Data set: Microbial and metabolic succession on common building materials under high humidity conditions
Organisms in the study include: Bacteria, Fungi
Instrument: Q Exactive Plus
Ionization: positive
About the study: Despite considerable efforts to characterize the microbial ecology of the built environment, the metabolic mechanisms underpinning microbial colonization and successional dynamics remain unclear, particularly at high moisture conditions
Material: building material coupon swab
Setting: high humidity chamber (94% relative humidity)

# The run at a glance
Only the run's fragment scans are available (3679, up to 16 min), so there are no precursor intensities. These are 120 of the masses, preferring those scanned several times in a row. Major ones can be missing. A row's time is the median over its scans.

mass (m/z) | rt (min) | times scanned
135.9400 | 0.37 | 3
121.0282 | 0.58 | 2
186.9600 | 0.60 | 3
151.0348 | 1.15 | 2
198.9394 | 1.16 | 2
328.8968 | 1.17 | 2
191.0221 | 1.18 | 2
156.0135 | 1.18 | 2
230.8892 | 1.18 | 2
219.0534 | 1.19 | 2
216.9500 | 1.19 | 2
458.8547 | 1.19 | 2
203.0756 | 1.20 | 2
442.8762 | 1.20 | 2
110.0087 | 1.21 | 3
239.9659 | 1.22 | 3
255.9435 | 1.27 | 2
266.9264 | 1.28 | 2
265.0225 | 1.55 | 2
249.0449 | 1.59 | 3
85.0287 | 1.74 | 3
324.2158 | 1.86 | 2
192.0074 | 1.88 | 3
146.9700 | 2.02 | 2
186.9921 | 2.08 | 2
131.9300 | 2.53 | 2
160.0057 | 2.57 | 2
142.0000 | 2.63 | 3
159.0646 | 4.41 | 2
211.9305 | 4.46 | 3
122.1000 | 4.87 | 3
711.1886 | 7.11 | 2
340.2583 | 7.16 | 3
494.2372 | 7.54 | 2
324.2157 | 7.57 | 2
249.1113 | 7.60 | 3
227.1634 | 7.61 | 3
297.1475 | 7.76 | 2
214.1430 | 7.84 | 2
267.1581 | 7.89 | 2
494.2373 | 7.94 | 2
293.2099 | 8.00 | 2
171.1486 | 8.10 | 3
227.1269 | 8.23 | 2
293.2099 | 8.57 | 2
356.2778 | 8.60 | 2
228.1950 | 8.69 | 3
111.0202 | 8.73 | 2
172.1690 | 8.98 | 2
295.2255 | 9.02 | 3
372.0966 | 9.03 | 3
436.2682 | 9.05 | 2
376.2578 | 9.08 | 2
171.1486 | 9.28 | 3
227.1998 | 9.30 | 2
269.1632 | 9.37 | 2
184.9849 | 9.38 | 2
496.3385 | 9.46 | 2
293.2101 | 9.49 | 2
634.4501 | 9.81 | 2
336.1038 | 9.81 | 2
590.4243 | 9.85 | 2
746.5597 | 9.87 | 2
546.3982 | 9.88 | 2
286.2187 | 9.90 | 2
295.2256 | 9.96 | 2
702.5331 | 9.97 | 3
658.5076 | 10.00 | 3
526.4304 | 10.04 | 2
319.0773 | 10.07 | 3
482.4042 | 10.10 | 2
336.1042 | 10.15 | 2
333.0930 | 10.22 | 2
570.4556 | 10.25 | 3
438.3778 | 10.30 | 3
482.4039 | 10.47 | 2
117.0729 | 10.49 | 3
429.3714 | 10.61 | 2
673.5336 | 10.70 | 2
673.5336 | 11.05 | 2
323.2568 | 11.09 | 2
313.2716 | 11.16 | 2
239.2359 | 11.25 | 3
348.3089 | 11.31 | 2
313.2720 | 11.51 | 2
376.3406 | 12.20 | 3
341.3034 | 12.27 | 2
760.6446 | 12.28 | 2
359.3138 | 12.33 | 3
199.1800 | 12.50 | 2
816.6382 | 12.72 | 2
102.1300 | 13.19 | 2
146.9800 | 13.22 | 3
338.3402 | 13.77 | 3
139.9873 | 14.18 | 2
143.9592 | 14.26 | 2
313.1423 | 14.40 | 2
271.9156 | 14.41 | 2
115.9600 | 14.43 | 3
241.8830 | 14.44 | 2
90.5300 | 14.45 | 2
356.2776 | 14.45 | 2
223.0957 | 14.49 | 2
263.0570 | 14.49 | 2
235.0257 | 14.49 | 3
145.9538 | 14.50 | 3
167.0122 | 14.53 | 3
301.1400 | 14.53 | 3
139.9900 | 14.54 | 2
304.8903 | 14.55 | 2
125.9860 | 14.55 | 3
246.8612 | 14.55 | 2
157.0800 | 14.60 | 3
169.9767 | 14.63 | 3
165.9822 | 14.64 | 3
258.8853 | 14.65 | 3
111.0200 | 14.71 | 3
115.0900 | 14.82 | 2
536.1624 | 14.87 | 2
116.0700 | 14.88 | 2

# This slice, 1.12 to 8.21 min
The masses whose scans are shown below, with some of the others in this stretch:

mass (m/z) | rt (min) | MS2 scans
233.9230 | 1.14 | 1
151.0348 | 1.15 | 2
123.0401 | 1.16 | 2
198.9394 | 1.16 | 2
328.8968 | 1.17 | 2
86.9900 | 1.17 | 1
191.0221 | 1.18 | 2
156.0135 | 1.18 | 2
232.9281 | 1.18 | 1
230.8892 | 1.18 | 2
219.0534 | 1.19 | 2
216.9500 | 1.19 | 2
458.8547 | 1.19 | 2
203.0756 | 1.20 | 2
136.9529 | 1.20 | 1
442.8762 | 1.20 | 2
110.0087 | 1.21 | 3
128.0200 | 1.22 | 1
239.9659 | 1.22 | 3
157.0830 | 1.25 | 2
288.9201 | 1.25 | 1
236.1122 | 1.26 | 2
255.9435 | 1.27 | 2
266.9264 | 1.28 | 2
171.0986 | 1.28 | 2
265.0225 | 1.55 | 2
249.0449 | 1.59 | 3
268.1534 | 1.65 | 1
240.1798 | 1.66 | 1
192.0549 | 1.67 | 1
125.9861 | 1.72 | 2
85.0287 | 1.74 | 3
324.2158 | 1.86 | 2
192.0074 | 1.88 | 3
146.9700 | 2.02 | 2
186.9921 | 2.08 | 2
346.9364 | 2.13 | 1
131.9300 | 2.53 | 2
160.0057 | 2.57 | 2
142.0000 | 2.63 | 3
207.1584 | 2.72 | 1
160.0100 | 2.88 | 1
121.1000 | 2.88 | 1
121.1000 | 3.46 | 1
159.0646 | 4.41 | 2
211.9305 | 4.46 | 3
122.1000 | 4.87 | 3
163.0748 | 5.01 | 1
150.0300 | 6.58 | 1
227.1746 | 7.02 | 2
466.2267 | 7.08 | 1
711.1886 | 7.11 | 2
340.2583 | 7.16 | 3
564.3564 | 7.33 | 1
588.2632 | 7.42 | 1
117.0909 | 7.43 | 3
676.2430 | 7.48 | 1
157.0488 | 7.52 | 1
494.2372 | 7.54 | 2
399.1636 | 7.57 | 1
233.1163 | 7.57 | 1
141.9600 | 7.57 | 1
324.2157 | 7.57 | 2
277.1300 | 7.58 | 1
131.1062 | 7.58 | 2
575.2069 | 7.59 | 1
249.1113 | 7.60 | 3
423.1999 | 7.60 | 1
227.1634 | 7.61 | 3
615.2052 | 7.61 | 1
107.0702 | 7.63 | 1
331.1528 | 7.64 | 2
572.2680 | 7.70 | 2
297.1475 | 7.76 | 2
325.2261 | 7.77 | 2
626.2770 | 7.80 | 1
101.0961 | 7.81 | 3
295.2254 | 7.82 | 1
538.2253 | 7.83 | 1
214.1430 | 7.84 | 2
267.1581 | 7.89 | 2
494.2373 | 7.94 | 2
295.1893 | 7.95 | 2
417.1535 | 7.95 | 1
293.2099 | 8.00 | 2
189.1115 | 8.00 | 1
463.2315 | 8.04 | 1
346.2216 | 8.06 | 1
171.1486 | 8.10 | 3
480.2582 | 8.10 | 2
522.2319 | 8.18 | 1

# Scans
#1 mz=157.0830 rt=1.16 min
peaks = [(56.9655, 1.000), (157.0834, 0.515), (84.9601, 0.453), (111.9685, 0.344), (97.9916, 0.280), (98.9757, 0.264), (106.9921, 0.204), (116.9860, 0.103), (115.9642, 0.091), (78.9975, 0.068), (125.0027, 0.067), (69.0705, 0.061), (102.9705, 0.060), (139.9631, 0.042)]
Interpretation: Best ion formula, uncertain: C6H14NaO3+. A better scan would help confirm this. Much of the strong signal is not assigned to this ion.

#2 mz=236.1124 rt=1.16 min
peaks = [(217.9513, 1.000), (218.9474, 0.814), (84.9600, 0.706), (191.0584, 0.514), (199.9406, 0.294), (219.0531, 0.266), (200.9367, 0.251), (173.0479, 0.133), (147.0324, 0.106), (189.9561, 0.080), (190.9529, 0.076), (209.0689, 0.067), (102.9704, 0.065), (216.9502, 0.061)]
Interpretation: Likely formula C9H14O6 ([M+NH4]+, ion C9H18NO6+). Much of the strong signal is not assigned to this ion.

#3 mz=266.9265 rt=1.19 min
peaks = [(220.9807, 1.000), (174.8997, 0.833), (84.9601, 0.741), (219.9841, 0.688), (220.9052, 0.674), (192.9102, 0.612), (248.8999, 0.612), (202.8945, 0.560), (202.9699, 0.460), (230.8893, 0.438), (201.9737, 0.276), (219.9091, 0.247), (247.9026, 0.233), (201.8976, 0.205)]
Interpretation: Reads as inorganic or metal-containing ion.

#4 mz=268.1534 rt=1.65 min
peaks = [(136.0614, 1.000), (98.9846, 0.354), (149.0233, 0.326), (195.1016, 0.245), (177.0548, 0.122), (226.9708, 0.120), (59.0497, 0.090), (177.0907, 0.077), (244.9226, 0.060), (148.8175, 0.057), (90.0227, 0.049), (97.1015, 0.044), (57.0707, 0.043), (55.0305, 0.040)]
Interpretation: Best ion formula, uncertain: C14H22NO4+. A better scan would help confirm this.

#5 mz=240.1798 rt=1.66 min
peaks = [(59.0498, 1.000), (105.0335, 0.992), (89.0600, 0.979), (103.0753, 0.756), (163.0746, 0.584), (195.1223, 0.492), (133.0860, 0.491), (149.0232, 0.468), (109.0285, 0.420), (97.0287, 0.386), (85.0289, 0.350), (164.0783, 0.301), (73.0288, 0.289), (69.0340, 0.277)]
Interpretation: Likely Tetraglyme, COCCOCCOCCOCCOC (C10H22O5, [M+NH4]+).
Assigned peaks: 195.1223: C8H19O5+ loss of C2H7N; 103.0753: C5H11O2+ (piece *CCOCCOC); 97.0287: C5H5O2+; 89.0600: C4H9O2+ (piece *COCCOC); 85.0289: C4H5O2+; 73.0288: C3H5O2+; 69.0340: C4H5O+; 59.0498: C3H7O+
Structure candidates for C10H22O5 [M+NH4]+, most likely first: Tetraglyme, COCCOCCOCCOCCOC: 0.75; something else: 0.25

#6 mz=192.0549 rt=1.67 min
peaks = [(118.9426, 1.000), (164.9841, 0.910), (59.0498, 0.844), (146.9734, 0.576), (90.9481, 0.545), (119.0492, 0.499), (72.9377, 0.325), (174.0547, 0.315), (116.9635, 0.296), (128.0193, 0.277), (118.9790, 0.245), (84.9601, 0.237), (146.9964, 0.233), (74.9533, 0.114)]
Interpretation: Probably not a sample metabolite as such: iron adduct ion, FeC5H16N2O2+.

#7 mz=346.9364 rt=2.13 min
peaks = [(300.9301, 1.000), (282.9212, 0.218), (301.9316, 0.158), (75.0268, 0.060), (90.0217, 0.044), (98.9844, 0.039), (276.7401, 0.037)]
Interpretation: Reads as inorganic or metal-containing ion.

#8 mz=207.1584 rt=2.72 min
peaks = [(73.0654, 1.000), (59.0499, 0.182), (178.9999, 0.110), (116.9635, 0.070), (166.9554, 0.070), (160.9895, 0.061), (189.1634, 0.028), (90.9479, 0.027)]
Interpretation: Likely formula C10H22O4 ([M+H]+, ion C10H23O4+). A better scan would help confirm this.
Assigned peaks: 73.0654: C4H9O+ loss of C6H14O3; 59.0499: C3H7O+ loss of C7H16O3
Structure candidates for C10H22O4 [M+H]+, most likely first: COCC(C)OCC(C)OCC(C)O: 0.38; 2-[2-(2-methoxypropoxy)propoxy]propan-1-ol, COC(C)COC(C)COC(C)CO: 0.07; 1-[2-(2-methoxypropoxy)propoxy]propan-2-ol, COC(C)COC(C)COCC(C)O: 0.03; 1-[2-(1-methoxypropan-2-yloxy)propoxy]propan-2-ol, COCC(C)OC(C)COCC(C)O: 0.03; 1-[1-(2-methoxypropoxy)propan-2-yloxy]propan-2-ol, COC(C)COCC(C)OCC(C)O: 0.03; something else: 0.46

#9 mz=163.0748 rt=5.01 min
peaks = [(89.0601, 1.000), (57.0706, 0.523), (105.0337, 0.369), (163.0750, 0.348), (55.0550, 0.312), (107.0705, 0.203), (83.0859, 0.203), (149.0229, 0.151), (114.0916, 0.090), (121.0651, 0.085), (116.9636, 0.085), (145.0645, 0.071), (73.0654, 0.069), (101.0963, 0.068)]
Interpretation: Ion formula C10H11O2+; adduct and structure open.

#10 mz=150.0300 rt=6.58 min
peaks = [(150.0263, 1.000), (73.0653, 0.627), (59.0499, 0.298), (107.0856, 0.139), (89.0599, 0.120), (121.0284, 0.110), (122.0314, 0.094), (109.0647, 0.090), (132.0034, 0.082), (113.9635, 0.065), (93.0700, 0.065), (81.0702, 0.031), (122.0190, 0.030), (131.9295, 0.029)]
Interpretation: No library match. No formula scored well. By mass alone: 89.0599 C4H9O2+, 73.0653 C4H9O+. Often a marker: 89.0599 (polyethylene glycol unit); isomers are possible.

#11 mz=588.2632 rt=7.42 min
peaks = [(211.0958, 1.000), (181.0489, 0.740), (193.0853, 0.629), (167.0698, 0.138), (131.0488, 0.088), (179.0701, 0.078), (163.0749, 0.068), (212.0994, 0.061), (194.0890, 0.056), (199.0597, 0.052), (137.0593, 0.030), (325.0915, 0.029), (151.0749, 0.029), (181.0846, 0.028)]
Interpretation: [M+NH4]+ of C27H38O13; a weak lead is COc1cc(C(O)C(CO)Oc2c(OC)cc(CCCO)cc2OC)ccc1OC1OC(CO)C(O)C(O)C1O or something close to it.
Assigned peaks: 211.0958: C11H15O4+; 199.0597: C9H11O5+; 193.0853: C11H13O3+; 181.0489: C9H9O4+; 179.0701: C10H11O3+; 167.0698: C9H11O3+; 163.0749: C10H11O2+; 131.0488: C9H7O+

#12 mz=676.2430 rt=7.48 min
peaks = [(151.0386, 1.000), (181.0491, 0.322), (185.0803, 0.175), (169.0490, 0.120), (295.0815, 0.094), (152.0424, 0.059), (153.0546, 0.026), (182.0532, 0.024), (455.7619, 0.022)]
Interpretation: Likely formula C29H38O17 ([M+NH4]+, ion C29H42NO17+).
Assigned peaks: 295.0815: C14H15O7+; 185.0803: C9H13O4+; 181.0491: C9H9O4+; 169.0490: C8H9O4+; 151.0386: C8H7O3+

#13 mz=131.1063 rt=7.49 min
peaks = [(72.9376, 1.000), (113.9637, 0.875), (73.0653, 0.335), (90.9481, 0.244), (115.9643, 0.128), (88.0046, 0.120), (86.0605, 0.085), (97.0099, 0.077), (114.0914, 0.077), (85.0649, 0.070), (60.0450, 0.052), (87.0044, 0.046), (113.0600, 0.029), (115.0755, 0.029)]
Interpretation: Likely formula C7H14O2 ([M+H]+, ion C7H15O2+). Much of the strong signal is not assigned to this ion.

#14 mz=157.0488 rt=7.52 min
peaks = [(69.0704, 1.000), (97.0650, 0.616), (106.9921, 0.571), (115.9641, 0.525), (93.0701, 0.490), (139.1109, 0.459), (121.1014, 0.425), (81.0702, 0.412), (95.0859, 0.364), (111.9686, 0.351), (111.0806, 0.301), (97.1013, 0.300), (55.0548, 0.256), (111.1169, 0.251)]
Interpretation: Ion formula C7H9O4+; adduct and structure open. A better scan would help confirm this. Much of the strong signal is not assigned to this ion.

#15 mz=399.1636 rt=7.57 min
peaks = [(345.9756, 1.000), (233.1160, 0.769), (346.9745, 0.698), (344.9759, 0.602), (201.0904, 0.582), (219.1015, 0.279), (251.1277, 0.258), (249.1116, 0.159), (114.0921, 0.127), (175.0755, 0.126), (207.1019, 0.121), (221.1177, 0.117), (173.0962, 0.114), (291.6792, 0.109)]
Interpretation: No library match. No formula scored well. Neutral losses: C6H12O6 to 219.1015. By mass alone: 114.0921 C6H12NO+.

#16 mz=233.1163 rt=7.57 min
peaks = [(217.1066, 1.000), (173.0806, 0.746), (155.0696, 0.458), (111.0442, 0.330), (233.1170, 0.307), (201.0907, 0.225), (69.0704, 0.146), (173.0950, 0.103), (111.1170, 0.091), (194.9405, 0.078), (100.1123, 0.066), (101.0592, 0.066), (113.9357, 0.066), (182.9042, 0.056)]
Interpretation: Best ion formula, uncertain: C14H17O3+. Another ion of the same compound would help confirm this. Much of the strong signal is not assigned to this ion.

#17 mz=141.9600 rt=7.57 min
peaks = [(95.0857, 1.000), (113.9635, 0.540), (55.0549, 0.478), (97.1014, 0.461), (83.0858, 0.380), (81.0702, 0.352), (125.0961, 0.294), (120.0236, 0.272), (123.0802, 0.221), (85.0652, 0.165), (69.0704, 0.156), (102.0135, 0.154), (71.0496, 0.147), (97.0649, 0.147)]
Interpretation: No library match. No formula scored well.

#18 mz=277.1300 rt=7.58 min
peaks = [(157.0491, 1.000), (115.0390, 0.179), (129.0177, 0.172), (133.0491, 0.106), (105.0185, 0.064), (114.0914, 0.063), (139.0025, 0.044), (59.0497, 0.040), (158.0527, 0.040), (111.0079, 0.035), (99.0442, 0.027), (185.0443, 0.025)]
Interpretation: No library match. Tentative formulas, best first: C13H17N4O3+, score 0.08. By mass alone: 115.0390 C5H7O3+, 105.0185 C3H5O4+.

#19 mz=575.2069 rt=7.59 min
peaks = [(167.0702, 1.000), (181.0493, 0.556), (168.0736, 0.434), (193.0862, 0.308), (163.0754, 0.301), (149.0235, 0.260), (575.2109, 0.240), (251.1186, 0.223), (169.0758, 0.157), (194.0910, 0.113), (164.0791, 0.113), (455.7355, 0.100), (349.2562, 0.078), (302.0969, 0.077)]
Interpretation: Best ion formula, uncertain: C27H36NaO12+. A better scan would help confirm this.
Assigned peaks: 575.2109: precursor; 193.0862: C11H13O3+; 181.0493: C9H9O4+; 167.0702: C9H11O3+; 163.0754: C10H11O2+; 149.0235: C8H5O3+

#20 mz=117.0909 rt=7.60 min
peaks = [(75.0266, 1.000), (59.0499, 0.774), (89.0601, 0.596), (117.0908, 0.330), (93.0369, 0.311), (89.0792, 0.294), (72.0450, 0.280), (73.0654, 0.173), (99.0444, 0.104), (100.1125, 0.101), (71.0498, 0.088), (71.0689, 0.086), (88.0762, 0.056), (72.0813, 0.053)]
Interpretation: Ion formula C6H13O2+; adduct and structure open. Much of the strong signal is not assigned to this ion.

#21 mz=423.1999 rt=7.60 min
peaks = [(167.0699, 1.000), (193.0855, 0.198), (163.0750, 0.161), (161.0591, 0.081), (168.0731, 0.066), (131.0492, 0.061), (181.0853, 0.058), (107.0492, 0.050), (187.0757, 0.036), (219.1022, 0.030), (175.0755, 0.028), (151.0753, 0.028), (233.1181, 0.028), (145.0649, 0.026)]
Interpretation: Tentatively 5,5'-Dimethoxysecoisolariciresinol, COc1cc(CC(CO)C(CO)Cc2cc(OC)c(O)c(OC)c2)cc(OC)c1O (C22H30O8, [M+H]+).
Assigned peaks: 193.0855: C11H13O3+; 181.0853: C10H13O3+; 167.0699: C9H11O3+; 163.0750: C10H11O2+; 161.0591: C10H9O2+; 131.0492: C9H7O+; 107.0492: C7H7O+
Structure candidates for C22H30O8 [M+H]+, most likely first: 5,5'-Dimethoxysecoisolariciresinol, COc1cc(CC(CO)C(CO)Cc2cc(OC)c(O)c(OC)c2)cc(OC)c1O: 0.55; COc1cc(CC(O)C(O)CC(O)CCc2cc(OC)c(O)c(OC)c2)ccc1O: 0.04; something else: 0.41

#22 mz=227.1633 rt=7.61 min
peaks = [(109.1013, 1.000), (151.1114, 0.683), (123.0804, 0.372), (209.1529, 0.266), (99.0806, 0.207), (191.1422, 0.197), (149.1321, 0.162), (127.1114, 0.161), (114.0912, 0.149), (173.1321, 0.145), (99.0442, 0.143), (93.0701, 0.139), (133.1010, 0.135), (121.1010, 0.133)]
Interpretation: Likely formula C13H22O3 ([M+H]+, ion C13H23O3+).
Assigned peaks: 209.1529: C13H21O2+ loss of H2O; 191.1422: C13H19O+ loss of 2 H2O; 173.1321: C13H17+ loss of 3 H2O; 151.1114: C10H15O+ loss of C3H8O2; 149.1321: C11H17+ loss of C2H6O3; 133.1010: C10H13+; 127.1114: C8H15O+ loss of C5H8O2; 123.0804: C8H11O+ loss of C5H12O2; 121.1010: C9H13+ loss of C4H10O3; 109.1013: C8H13+ loss of C5H10O3; 99.0806: C6H11O+ loss of C7H12O2; 99.0442: C5H7O2+ loss of C8H16O; 93.0701: C7H9+ loss of C6H14O3
Structure candidates for C13H22O3 [M+H]+, most likely first: 6,6-dimethyl-2,5,10-undecanetrione, CC(=O)CCCC(C)(C)C(=O)CCC(C)=O: 0.19; something else: 0.81

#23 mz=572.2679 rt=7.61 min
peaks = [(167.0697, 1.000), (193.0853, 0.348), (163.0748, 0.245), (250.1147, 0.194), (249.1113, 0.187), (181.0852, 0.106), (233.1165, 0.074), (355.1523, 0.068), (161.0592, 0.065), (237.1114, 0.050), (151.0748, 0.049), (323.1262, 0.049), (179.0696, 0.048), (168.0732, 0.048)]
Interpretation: [M+NH4]+ of C27H38O12; a weak lead is Ssioriside, COc1cc(CC(CO)C(COC2OCC(O)C(O)C2O)Cc2cc(OC)c(O)c(OC)c2)cc(OC)c1O or something close to it. Class: Lignan glycosides.
Assigned peaks: 249.1113: C14H17O4+; 237.1114: C13H17O4+; 233.1165: C14H17O3+; 193.0853: C11H13O3+; 181.0852: C10H13O3+; 179.0696: C10H11O3+; 167.0697: C9H11O3+; 163.0748: C10H11O2+; 161.0592: C10H9O2+; 151.0748: C9H11O2+

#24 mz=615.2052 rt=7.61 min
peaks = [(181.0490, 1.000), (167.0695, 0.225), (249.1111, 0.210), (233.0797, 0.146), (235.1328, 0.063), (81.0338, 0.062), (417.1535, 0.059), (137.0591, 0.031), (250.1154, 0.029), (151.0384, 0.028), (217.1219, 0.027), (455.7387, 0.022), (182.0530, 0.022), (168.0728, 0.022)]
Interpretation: Likely formula C31H34O13 ([M+H]+, ion C31H35O13+). Class: Tannins.
Assigned peaks: 417.1535: C22H25O8+ loss of C9H10O5; 249.1111: C14H17O4+; 235.1328: C14H19O3+; 233.0797: C13H13O4+; 181.0490: C9H9O4+; 167.0695: C9H11O3+; 81.0338: C5H5O+

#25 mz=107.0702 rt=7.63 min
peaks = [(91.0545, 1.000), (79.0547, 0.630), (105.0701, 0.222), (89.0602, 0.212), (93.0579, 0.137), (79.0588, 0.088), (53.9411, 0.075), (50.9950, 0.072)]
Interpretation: Ion formula C4H11O3+; adduct and structure open. Much of the strong signal is not assigned to this ion.

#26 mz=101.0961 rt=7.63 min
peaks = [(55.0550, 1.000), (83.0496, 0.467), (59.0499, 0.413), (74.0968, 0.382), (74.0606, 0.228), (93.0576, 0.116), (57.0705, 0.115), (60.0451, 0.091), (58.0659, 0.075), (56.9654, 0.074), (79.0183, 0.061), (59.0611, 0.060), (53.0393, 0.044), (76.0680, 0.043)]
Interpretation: Likely formula C6H12O ([M+H]+, ion C6H13O+).
Assigned peaks: 59.0499: C3H7O+ loss of C3H6; 57.0705: C4H9+ loss of C2H4O; 55.0550: C4H7+ loss of C2H6O; 53.0393: C4H5+
Structure candidates for C6H12O [M+H]+, most likely first: Methyl isobutyl ketone, CC(=O)CC(C)C: 0.46; something else: 0.54

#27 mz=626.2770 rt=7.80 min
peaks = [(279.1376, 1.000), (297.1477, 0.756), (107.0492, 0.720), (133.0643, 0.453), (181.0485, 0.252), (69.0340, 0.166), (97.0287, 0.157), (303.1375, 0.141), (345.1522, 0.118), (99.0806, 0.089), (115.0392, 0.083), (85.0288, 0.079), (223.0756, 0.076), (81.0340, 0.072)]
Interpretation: Likely formula C30H40O13 ([M+NH4]+, ion C30H44NO13+). A better scan would help confirm this.
Assigned peaks: 345.1522: C16H25O8+; 303.1375: C21H19O2+; 297.1477: C19H21O3+; 279.1376: C19H19O2+; 223.0756: C15H11O2+; 181.0485: C9H9O4+; 133.0643: C9H9O+; 115.0392: C5H7O3+; 107.0492: C7H7O+; 99.0806: C6H11O+; 97.0287: C5H5O2+; 85.0288: C4H5O2+; 81.0340: C5H5O+; 69.0340: C4H5O+

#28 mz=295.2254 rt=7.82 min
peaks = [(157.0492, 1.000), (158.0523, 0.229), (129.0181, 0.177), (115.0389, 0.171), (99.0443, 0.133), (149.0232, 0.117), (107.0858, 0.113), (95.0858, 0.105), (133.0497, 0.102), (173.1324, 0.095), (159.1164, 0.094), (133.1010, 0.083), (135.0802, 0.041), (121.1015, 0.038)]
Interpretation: Best ion formula, uncertain: C18H31O3+. Another ion of the same compound would help confirm this. Much of the strong signal is not assigned to this ion.

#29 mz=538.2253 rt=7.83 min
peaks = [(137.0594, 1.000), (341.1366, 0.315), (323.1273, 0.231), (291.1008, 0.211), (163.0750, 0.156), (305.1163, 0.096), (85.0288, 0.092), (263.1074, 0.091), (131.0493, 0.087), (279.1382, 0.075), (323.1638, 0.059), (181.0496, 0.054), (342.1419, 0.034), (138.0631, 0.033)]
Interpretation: [M+NH4]+ of C26H32O11; a weak lead is Matairesinoside, COc1cc(CC2COC(=O)C2Cc2ccc(OC3OC(CO)C(O)C(O)C3O)c(OC)c2)ccc1O or something close to it. Class: Lignan glycosides.
Assigned peaks: 341.1366: C20H21O5+ loss of C6H15NO6; 323.1638: C21H23O3+; 291.1008: C19H15O3+; 279.1382: C19H19O2+; 263.1074: C18H15O2+; 181.0496: C9H9O4+; 163.0750: C10H11O2+; 137.0594: C8H9O2+; 131.0493: C9H7O+; 85.0288: C4H5O2+

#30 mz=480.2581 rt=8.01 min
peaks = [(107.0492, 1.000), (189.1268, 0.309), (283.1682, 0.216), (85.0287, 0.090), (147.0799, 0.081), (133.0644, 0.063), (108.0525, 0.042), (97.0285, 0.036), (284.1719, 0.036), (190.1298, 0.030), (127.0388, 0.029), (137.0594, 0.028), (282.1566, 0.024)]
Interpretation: [M+NH4]+ of 2-[1,7-bis(4-hydroxyphenyl)heptan-3-yloxy]-6-(hydroxymethyl)oxane-3,4,5-triol (C25H34O8); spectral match. OCC1OC(OC(CCCCc2ccc(O)cc2)CCc2ccc(O)cc2)C(O)C(O)C1O Regioisomers cannot be ruled out by MS2.
Assigned peaks: 283.1682: C19H23O2+ loss of C6H15NO6; 189.1268: C13H17O+; 147.0799: C10H11O+; 133.0644: C9H9O+; 127.0388: C6H7O3+; 107.0492: C7H7O+; 97.0285: C5H5O2+; 85.0287: C4H5O2+

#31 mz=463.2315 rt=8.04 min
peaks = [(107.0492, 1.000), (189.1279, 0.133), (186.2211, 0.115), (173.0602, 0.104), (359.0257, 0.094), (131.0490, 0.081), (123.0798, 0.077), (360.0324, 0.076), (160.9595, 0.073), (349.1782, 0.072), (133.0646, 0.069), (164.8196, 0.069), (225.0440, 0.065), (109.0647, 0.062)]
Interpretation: Elutes with scan 30, and together they fit one molecule, C25H34O8, as [M+NH4]+ there and [M+H]+ here. Without that clue: [M+H]+ of C25H34O8; a weak lead is OCC1OC(OC(CCCCc2ccc(O)cc2)CCc2ccc(O)cc2)C(O)C(O)C1O or something close to it.
Assigned peaks: 349.1782: C23H25O3+; 189.1279: C13H17O+; 173.0602: C11H9O2+; 133.0646: C9H9O+; 131.0490: C9H7O+; 123.0798: C8H11O+; 109.0647: C7H9O+; 107.0492: C7H7O+
Structure candidates for C25H34O8 [M+H]+, most likely first: OCC1OC(OC(CCCCc2ccc(O)cc2)CCc2ccc(O)cc2)C(O)C(O)C1O: 0.36; OCC1OC(Oc2ccc(CCCCC(O)CCc3ccc(O)cc3)cc2)C(O)C(O)C1O: 0.04; something else: 0.60

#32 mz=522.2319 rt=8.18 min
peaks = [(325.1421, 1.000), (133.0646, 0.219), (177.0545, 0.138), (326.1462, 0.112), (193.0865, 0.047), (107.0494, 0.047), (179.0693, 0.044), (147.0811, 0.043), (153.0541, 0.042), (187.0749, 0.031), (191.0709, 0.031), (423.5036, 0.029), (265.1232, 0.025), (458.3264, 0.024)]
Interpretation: Likely formula C26H32O10 ([M+NH4]+, ion C26H36NO10+).
Assigned peaks: 325.1421: C20H21O4+ loss of C6H15NO6; 193.0865: C11H13O3+; 179.0693: C10H11O3+; 177.0545: C10H9O3+; 153.0541: C8H9O3+; 147.0811: C10H11O+; 133.0646: C9H9O+; 107.0494: C7H7O+
Structure candidates for C26H32O10 [M+NH4]+, most likely first: Myricatomentoside I, COc1c2ccc(c1OC1OC(CO)C(O)C(O)C1O)CCCCC(=O)CCc1ccc(O)c(c1)O2: 0.15; COc1cc2ccc1Oc1cc(ccc1O)CCC(OC1OC(CO)C(O)C(O)C1O)CC(=O)CC2: 0.06; something else: 0.79

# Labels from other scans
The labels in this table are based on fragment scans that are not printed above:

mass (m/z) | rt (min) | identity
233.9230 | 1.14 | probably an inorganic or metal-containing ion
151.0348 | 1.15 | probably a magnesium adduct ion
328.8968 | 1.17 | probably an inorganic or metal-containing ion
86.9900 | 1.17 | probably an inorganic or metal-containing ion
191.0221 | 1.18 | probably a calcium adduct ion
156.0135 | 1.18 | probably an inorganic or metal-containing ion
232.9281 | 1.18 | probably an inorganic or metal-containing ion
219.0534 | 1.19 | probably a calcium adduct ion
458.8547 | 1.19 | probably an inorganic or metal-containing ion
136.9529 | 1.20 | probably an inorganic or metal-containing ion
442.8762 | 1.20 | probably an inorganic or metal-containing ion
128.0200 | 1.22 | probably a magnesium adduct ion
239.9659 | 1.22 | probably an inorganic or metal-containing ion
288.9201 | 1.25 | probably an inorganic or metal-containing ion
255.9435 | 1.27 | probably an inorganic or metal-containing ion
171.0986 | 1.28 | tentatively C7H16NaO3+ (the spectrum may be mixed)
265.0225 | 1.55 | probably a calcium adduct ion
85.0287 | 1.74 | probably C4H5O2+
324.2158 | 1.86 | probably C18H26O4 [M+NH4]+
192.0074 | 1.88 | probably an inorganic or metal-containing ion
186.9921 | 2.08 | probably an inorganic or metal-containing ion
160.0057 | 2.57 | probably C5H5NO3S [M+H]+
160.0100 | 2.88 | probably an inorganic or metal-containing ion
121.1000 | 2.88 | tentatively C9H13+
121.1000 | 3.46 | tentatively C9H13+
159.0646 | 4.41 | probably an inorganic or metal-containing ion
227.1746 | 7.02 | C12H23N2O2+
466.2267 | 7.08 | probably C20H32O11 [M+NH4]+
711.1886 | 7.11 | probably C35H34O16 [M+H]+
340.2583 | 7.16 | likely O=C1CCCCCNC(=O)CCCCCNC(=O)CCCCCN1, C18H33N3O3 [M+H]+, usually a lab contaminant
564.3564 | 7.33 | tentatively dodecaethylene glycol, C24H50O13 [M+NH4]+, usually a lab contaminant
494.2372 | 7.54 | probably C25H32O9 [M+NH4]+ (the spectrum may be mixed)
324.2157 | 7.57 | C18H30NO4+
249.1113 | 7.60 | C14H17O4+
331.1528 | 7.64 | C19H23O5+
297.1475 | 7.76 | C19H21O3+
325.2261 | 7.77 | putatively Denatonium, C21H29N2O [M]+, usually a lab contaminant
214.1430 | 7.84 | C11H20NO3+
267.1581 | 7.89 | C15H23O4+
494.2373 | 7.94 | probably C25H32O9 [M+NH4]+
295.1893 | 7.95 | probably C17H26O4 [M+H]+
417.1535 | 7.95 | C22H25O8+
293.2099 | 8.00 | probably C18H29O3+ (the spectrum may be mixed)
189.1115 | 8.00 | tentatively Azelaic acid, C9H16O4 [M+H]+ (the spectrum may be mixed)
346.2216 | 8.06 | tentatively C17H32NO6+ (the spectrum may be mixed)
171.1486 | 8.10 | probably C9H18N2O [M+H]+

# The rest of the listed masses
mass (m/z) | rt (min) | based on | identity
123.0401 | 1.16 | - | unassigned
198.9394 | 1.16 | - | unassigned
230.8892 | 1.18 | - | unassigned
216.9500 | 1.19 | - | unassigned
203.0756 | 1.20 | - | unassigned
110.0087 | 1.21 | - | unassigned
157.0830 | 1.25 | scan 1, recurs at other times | tentatively C6H14NaO3+ (the spectrum may be mixed) (perhaps background, or a peak's tail)
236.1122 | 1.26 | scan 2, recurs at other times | probably C9H14O6 [M+NH4]+ (the spectrum may be mixed) (perhaps background, or a peak's tail)
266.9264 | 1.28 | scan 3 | probably an inorganic or metal-containing ion
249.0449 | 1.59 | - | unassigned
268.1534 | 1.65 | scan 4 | tentatively C14H22NO4+
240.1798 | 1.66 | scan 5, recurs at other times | likely Tetraglyme, C10H22O5 [M+NH4]+, usually a lab contaminant (perhaps background, or a peak's tail)
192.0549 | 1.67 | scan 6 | probably an iron adduct ion
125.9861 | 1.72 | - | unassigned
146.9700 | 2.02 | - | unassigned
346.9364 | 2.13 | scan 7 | probably an inorganic or metal-containing ion
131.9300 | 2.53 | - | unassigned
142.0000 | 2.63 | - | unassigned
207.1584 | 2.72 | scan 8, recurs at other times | probably C10H22O4 [M+H]+ (perhaps background, or a peak's tail)
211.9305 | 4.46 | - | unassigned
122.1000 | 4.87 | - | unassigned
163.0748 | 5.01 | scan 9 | probably C10H11O2+
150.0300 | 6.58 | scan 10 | unassigned
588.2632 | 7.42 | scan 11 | tentatively COc1cc(C(O)C(CO)Oc2c(OC)cc(CCCO)cc2OC)ccc1OC1OC(CO)C(O)C(O)C1O or an isomer, C27H38O13 [M+NH4]+
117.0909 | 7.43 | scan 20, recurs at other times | probably C6H13O2+ (the spectrum may be mixed) (perhaps background, or a peak's tail)
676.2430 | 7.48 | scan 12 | probably C29H38O17 [M+NH4]+
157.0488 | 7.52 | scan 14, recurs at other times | probably C7H9O4+ (the spectrum may be mixed) (perhaps background, or a peak's tail)
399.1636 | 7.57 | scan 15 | unassigned
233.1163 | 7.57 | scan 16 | tentatively C14H17O3+ (the spectrum may be mixed)
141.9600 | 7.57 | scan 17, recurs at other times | unassigned (perhaps background, or a peak's tail)
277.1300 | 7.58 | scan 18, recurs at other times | unassigned (perhaps background, or a peak's tail)
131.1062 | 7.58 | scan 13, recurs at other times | probably C7H14O2 [M+H]+ (the spectrum may be mixed) (perhaps background, or a peak's tail)
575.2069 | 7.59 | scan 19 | tentatively C27H36NaO12+
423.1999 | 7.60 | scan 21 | tentatively 5,5'-Dimethoxysecoisolariciresinol, C22H30O8 [M+H]+
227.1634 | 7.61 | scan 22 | probably C13H22O3 [M+H]+
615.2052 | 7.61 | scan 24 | probably C31H34O13 [M+H]+
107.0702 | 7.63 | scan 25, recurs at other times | probably C4H11O3+ (the spectrum may be mixed) (perhaps background, or a peak's tail)
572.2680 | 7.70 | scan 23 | tentatively Ssioriside or an isomer, C27H38O12 [M+NH4]+
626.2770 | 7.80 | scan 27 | probably C30H40O13 [M+NH4]+
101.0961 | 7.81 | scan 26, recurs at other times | probably C6H12O [M+H]+ (perhaps background, or a peak's tail)
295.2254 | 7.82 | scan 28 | tentatively C18H31O3+ (the spectrum may be mixed)
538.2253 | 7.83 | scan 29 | tentatively Matairesinoside or an isomer, C26H32O11 [M+NH4]+
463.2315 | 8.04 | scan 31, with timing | tentatively OCC1OC(OC(CCCCc2ccc(O)cc2)CCc2ccc(O)cc2)C(O)C(O)C1O or an isomer, C25H34O8 [M+H]+, though it may just be [M+H]+ of the molecule that gives 480.2582 (C25H34O8)
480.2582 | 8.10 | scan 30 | putatively 2-[1,7-bis(4-hydroxyphenyl)heptan-3-yloxy]-6-(hydroxymethyl)oxane-3,4,5-triol or an isomer, C25H34O8 [M+NH4]+
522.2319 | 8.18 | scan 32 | probably C26H32O10 [M+NH4]+